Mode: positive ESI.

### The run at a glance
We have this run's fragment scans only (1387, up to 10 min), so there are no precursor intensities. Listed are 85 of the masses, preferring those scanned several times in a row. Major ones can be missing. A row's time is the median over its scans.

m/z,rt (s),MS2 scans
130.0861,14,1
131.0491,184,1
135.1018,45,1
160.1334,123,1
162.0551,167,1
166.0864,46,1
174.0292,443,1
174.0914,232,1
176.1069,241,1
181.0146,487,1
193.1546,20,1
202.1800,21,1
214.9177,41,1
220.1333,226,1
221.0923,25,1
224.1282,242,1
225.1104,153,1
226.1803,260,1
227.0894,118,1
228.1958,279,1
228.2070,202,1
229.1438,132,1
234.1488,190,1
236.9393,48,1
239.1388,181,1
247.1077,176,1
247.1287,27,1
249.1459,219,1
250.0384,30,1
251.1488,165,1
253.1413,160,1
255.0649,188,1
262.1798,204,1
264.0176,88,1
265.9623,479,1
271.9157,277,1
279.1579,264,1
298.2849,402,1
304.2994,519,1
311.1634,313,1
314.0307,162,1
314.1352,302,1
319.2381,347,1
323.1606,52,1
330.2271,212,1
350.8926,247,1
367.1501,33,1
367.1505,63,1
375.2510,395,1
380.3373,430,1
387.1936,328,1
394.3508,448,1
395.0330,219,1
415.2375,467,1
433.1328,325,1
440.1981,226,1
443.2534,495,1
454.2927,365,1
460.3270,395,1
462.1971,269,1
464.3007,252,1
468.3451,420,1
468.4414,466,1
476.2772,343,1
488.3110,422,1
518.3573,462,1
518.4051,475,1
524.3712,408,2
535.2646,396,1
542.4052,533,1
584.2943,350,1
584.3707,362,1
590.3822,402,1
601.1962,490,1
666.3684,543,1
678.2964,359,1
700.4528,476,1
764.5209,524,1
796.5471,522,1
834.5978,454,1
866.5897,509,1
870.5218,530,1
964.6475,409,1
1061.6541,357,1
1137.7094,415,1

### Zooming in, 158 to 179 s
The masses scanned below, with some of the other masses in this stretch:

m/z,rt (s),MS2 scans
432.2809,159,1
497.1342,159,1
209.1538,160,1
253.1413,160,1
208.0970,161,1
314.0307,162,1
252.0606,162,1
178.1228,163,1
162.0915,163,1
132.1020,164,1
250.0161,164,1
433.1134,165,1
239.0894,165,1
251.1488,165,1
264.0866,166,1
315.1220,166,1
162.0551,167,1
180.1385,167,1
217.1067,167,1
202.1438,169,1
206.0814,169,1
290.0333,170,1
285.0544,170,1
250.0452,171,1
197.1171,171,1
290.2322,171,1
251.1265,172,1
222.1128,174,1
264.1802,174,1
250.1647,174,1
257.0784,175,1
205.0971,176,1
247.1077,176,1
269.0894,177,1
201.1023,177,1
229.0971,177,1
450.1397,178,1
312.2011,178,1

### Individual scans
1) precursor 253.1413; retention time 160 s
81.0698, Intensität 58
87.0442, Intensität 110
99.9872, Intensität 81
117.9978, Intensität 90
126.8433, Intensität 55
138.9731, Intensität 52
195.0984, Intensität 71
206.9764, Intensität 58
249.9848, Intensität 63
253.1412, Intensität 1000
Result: Composition C12H22NaO4+; not identified further. Another ion of the same compound would help confirm this.

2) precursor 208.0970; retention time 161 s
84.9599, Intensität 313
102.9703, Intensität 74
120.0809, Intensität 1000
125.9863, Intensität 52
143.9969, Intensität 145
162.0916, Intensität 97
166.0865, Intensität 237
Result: N-acetylphenylalanine, CC(=O)NC(Cc1ccccc1)C(=O)O; C11H13NO3, [M+H]+. No standard was run. Likely class: Carboxylic acids and derivatives.
Peak formulas, by exact mass:
166.0865 C9H12NO2+ (C2H2O lost)
162.0916 C10H12NO+ (CH2O2 lost)
120.0809 C8H10N+ phenylalanine immonium
Chance of each structure for C11H13NO3 [M+H]+:
N-acetylphenylalanine, CC(=O)NC(Cc1ccccc1)C(=O)O, p=0.93
something else, p=0.07

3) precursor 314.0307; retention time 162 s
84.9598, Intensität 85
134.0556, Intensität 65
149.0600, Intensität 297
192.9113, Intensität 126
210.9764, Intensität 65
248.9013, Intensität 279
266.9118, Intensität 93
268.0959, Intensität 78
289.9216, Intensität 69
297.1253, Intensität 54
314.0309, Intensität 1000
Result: Reads as inorganic or metal-containing ion.

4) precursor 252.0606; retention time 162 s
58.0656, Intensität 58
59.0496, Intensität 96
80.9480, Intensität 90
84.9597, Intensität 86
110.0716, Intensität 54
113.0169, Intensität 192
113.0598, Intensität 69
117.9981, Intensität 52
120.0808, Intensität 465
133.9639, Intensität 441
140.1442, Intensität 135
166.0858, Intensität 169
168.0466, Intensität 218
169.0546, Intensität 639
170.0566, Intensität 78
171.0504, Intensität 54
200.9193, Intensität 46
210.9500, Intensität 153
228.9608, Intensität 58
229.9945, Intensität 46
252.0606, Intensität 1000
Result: Comes out with scan 2, and the two masses fit one molecule, C11H13NO3, as [M+H]+ there and [M+2Na-H]+ here. Without that clue: Low-mass fragments fit 113.0598 C6H9O2+, 110.0716 C5H8N3+, 59.0496 C3H7O+, 58.0656 C3H8N+. No formula scored well. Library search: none.

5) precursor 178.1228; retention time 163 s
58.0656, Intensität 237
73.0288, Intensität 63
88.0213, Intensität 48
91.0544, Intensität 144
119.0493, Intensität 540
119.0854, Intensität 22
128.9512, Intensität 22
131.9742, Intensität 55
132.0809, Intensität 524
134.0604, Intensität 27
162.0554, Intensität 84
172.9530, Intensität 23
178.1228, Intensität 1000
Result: Composition C11H16NO+; not identified further.
Peak formulas, by exact mass:
178.1228 C11H16NO+ precursor
134.0604 C8H8NO+ (C3H8 lost)
132.0809 C9H10N+ (C2H6O lost)
119.0854 C9H11+ (C2H5NO lost)
119.0493 C8H7O+ (C3H9N lost)
91.0544 C7H7+ (C4H9NO lost)
58.0656 C3H8N+
Chance of each structure for C11H16NO [M]+:
trimethyl(phenacyl)azanium, C[N+](C)(C)CC(=O)c1ccccc1, p=0.22
(2-formylphenyl)methyl-trimethylazanium, C[N+](C)(C)Cc1ccccc1C=O, p=0.22
something else, p=0.56

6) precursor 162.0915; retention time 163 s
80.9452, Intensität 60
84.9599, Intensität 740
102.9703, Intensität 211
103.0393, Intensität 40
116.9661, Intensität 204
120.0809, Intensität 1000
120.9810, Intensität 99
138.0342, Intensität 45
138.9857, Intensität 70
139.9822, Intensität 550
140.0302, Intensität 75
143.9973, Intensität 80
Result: Tentative composition C10H12NO+. Possibly formed in the source. Some main peaks are unassigned, so the spectrum may be mixed.

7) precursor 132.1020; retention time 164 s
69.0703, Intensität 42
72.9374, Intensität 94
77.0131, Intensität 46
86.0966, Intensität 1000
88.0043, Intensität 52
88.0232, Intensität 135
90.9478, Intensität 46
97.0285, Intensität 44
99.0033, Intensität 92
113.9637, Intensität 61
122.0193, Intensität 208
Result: Likely formula C6H13NO2 ([M+H]+, ion C6H14NO2+). Likely class: Carboxylic acids and derivatives.
Peak formulas, by exact mass:
86.0966 C5H12N+ (CH2O2 lost)
69.0703 C5H9+ (CH5NO2 lost)
Chance of each structure for C6H13NO2 [M+H]+:
Leucine, CC(C)CC(N)C(=O)O, p=0.49
Isoleucine, CCC(C)C(N)C(=O)O, p=0.08
Norleucine, CCCCC(N)C(=O)O, p=0.03
something else, p=0.40

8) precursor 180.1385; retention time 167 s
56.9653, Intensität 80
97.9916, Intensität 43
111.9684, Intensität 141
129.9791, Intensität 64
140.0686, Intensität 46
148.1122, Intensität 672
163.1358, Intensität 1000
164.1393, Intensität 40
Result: Tentative composition C11H18NO+.
Peak formulas, by exact mass:
163.1358 C11H17N+•
148.1122 C10H14N+ (CH4O lost)

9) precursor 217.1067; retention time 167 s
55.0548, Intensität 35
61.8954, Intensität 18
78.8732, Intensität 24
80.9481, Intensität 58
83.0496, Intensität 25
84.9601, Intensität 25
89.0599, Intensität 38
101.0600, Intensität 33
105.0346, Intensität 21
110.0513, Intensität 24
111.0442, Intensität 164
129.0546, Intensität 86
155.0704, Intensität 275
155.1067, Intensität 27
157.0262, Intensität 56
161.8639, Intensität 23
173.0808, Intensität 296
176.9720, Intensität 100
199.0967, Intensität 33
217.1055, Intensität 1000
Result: Losses from the precursor: H2O to 199.0967, C6H10O5 to 55.0548. Candidate ion formulas, none certain: C10H17O5+, score 0.85. The first would be C10H16O5 as [M+H]+. If C10H17O5+: peaks explained: 199.0967 C10H15O4+, 173.0808 C8H13O4+, 155.1067 C9H15O2+, 155.0704 C8H11O3+, 129.0546 C6H9O3+, 111.0442 C6H7O2+, 101.0600 C5H9O2+, 89.0599 C4H9O2+, 83.0496 C5H7O+, 55.0548 C4H7+. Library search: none.

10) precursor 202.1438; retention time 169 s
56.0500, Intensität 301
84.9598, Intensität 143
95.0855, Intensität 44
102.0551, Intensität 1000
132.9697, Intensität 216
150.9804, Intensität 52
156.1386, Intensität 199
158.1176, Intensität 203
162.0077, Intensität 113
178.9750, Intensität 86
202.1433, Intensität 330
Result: Likely formula C10H19NO3 ([M+H]+, ion C10H20NO3+). Likely class: Carboxylic acids and derivatives.
Peak formulas, by exact mass:
202.1433 C10H20NO3+ precursor
158.1176 C8H16NO2+ (C2H4O lost)
156.1386 C9H18NO+ (CH2O2 lost)
102.0551 C4H8NO2+
95.0855 C7H11+
56.0500 C3H6N+
Chance of each structure for C10H19NO3 [M+H]+:
N-(5-Methyl-3-oxohexyl)alanine, CC(C)CC(=O)CCNC(C)C(=O)O, p=0.38
2-(cyclohexylamino)-3-hydroxybutanoic acid, CC(O)C(NC1CCCCC1)C(=O)O, p=0.20
something else, p=0.42

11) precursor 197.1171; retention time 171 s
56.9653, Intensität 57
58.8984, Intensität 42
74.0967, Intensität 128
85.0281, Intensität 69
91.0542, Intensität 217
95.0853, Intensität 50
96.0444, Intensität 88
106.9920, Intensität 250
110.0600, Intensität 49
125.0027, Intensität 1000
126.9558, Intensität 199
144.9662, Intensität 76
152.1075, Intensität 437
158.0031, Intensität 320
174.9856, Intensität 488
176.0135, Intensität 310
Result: Composition C11H17O3+; not identified further. This scan alone may not settle the call. Some main peaks are unassigned, so the spectrum may be mixed.

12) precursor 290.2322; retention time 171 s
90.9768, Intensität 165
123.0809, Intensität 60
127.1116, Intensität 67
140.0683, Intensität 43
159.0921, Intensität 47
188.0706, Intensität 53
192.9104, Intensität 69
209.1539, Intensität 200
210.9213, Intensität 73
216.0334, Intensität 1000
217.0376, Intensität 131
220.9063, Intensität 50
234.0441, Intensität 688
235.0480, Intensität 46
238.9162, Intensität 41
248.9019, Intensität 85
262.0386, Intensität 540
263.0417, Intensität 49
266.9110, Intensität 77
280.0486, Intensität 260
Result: Low-mass fragments fit 127.1116 C8H15O+. No formula scored well. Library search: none.

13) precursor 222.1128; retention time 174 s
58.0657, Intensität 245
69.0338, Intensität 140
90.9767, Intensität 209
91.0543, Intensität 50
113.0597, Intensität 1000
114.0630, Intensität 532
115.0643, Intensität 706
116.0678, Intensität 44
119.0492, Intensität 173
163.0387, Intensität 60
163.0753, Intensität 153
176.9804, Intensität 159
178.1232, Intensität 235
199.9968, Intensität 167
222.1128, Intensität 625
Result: Likely formula C12H15NO3 ([M+H]+, ion C12H16NO3+). This scan alone may not settle the call.
Peak formulas, by exact mass:
222.1128 C12H16NO3+ precursor
178.1232 C11H16NO+ (CO2 lost)
163.0753 C10H11O2+ (C2H5NO lost)
163.0387 C9H7O3+ (C3H9N lost)
119.0492 C8H7O+
113.0597 C6H9O2+
91.0543 C7H7+
69.0338 C4H5O+
58.0657 C3H8N+

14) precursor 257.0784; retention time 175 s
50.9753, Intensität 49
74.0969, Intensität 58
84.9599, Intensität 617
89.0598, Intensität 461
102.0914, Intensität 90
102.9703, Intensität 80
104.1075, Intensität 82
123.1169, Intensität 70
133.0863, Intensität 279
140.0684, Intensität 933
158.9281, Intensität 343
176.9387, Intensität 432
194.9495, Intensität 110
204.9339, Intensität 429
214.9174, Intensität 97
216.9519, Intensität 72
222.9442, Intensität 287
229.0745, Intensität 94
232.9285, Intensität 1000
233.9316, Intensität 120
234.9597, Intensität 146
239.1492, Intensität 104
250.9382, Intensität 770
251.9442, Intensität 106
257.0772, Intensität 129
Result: Tentative composition C10H18KO5+. Another ion of the same compound would help confirm this. Some main peaks are unassigned, so the spectrum may be mixed.

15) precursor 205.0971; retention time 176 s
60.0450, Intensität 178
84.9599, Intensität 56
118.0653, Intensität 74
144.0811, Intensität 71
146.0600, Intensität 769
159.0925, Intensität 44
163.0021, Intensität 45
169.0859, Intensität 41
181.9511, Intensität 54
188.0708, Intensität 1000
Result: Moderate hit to Tryptophan, NC(Cc1c[nH]c2ccccc12)C(=O)O; C11H12N2O2 as [M+H]+. The formula is firmer than the structure. The isomer O=C(O)CNCc1c[nH]c2ccccc12 fits about as well.
Peak formulas, by exact mass:
188.0708 C11H10NO2+ (NH3 lost)
159.0925 C10H11N2+ (CH2O2 lost)
146.0600 C9H8NO+ (C2H5NO lost)
144.0811 C10H10N+ (CH3NO2 lost)
118.0653 C8H8N+ (C3H5NO2 lost)

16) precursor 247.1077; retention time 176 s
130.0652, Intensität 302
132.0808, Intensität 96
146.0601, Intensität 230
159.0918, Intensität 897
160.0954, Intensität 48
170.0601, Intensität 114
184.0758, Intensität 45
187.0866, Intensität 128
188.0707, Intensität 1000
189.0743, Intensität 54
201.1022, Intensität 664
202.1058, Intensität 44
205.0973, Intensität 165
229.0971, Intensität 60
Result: [M+H]+ of N-Acetyltryptophan (C13H14N2O3); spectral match. CC(=O)NC(Cc1c[nH]c2ccccc12)C(=O)O. Belongs to Organic acids and derivatives > Carboxylic acids and derivatives.
Peak formulas, by exact mass:
229.0971 C13H13N2O2+ (H2O lost)
205.0973 C11H13N2O2+ (C2H2O lost)
201.1022 C12H13N2O+ (CH2O2 lost)
188.0707 C11H10NO2+ (C2H5NO lost)
187.0866 C11H11N2O+ (C2H4O2 lost)
184.0758 C12H10NO+ (CH5NO2 lost)
170.0601 C11H8NO+ (C2H7NO2 lost)
159.0918 C10H11N2+ tryptophan immonium
146.0601 C9H8NO+
132.0808 C9H10N+
130.0652 C9H8N+ indolylmethyl (quinolinium)

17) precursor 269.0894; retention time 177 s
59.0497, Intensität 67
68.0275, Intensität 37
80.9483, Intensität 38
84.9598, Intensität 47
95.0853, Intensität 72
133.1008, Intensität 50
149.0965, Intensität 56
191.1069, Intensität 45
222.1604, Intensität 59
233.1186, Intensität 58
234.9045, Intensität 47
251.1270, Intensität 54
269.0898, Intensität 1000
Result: Elutes with scan 16, and together they fit one molecule, C13H14N2O3, as [M+H]+ there and [M+Na]+ here. So this ion is probably C13H14N2NaO3+.

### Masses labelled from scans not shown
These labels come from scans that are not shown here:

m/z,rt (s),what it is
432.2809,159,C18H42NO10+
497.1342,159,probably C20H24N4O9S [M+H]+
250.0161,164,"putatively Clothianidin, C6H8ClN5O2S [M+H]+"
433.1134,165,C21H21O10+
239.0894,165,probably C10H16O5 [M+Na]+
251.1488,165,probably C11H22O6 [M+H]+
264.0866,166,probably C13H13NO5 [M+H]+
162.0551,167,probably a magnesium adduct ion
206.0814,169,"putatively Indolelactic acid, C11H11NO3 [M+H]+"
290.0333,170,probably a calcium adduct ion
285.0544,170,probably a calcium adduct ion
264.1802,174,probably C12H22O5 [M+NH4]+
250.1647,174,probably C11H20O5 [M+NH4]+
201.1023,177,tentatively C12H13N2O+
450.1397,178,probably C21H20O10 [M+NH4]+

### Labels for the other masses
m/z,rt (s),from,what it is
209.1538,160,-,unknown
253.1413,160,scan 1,probably C12H22NaO4+
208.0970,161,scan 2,"N-acetylphenylalanine, C11H13NO3 [M+H]+"
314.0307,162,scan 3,probably an inorganic or metal-containing ion
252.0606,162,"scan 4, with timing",probably [M+2Na-H]+ of the molecule that gives 208.0970 (N-acetylphenylalanine)
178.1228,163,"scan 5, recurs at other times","C11H16NO+ (perhaps background, or a peak's tail)"
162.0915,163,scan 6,tentatively C10H12NO+ (the spectrum may be mixed)
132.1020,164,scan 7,probably C6H13NO2 [M+H]+
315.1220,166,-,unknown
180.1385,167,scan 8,tentatively C11H18NO+
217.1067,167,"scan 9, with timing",probably [M+H]+ of the molecule that gives 239.0894 (C10H16O5)
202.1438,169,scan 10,probably C10H19NO3 [M+H]+
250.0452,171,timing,probably [M+2Na-H]+ of the molecule that gives 206.0814 (putatively Indolelactic acid)
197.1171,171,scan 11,probably C11H17O3+ (the spectrum may be mixed)
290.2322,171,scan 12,unknown
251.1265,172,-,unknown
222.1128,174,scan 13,probably C12H15NO3 [M+H]+
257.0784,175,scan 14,tentatively C10H18KO5+ (the spectrum may be mixed)
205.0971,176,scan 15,"tentatively Tryptophan or an isomer, C11H12N2O2 [M+H]+"
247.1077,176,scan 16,"putatively N-Acetyltryptophan, C13H14N2O3 [M+H]+"
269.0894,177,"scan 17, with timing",probably [M+Na]+ of the molecule that gives 247.1077 (putatively N-Acetyltryptophan)
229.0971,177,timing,probably [M+H-H2O]+ of the molecule that gives 247.1077 (putatively N-Acetyltryptophan)
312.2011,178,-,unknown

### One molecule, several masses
- At 161 s, 2 masses probably come from one molecule, N-acetylphenylalanine (C11H13NO3): 208.0970 [M+H]+ and 252.0606 [M+2Na-H]+.
- At 165 s, 2 masses probably come from one molecule, C10H16O5: 239.0894 [M+Na]+ and 217.1067 [M+H]+.
- At 169 s, 2 masses probably come from one molecule, putatively Indolelactic acid (C11H11NO3): 206.0814 [M+H]+ and 250.0452 [M+2Na-H]+.
- At 176 s, 3 masses probably come from one molecule, putatively N-Acetyltryptophan (C13H14N2O3): 247.1077 [M+H]+, 269.0894 [M+Na]+ and 229.0971 [M+H-H2O]+.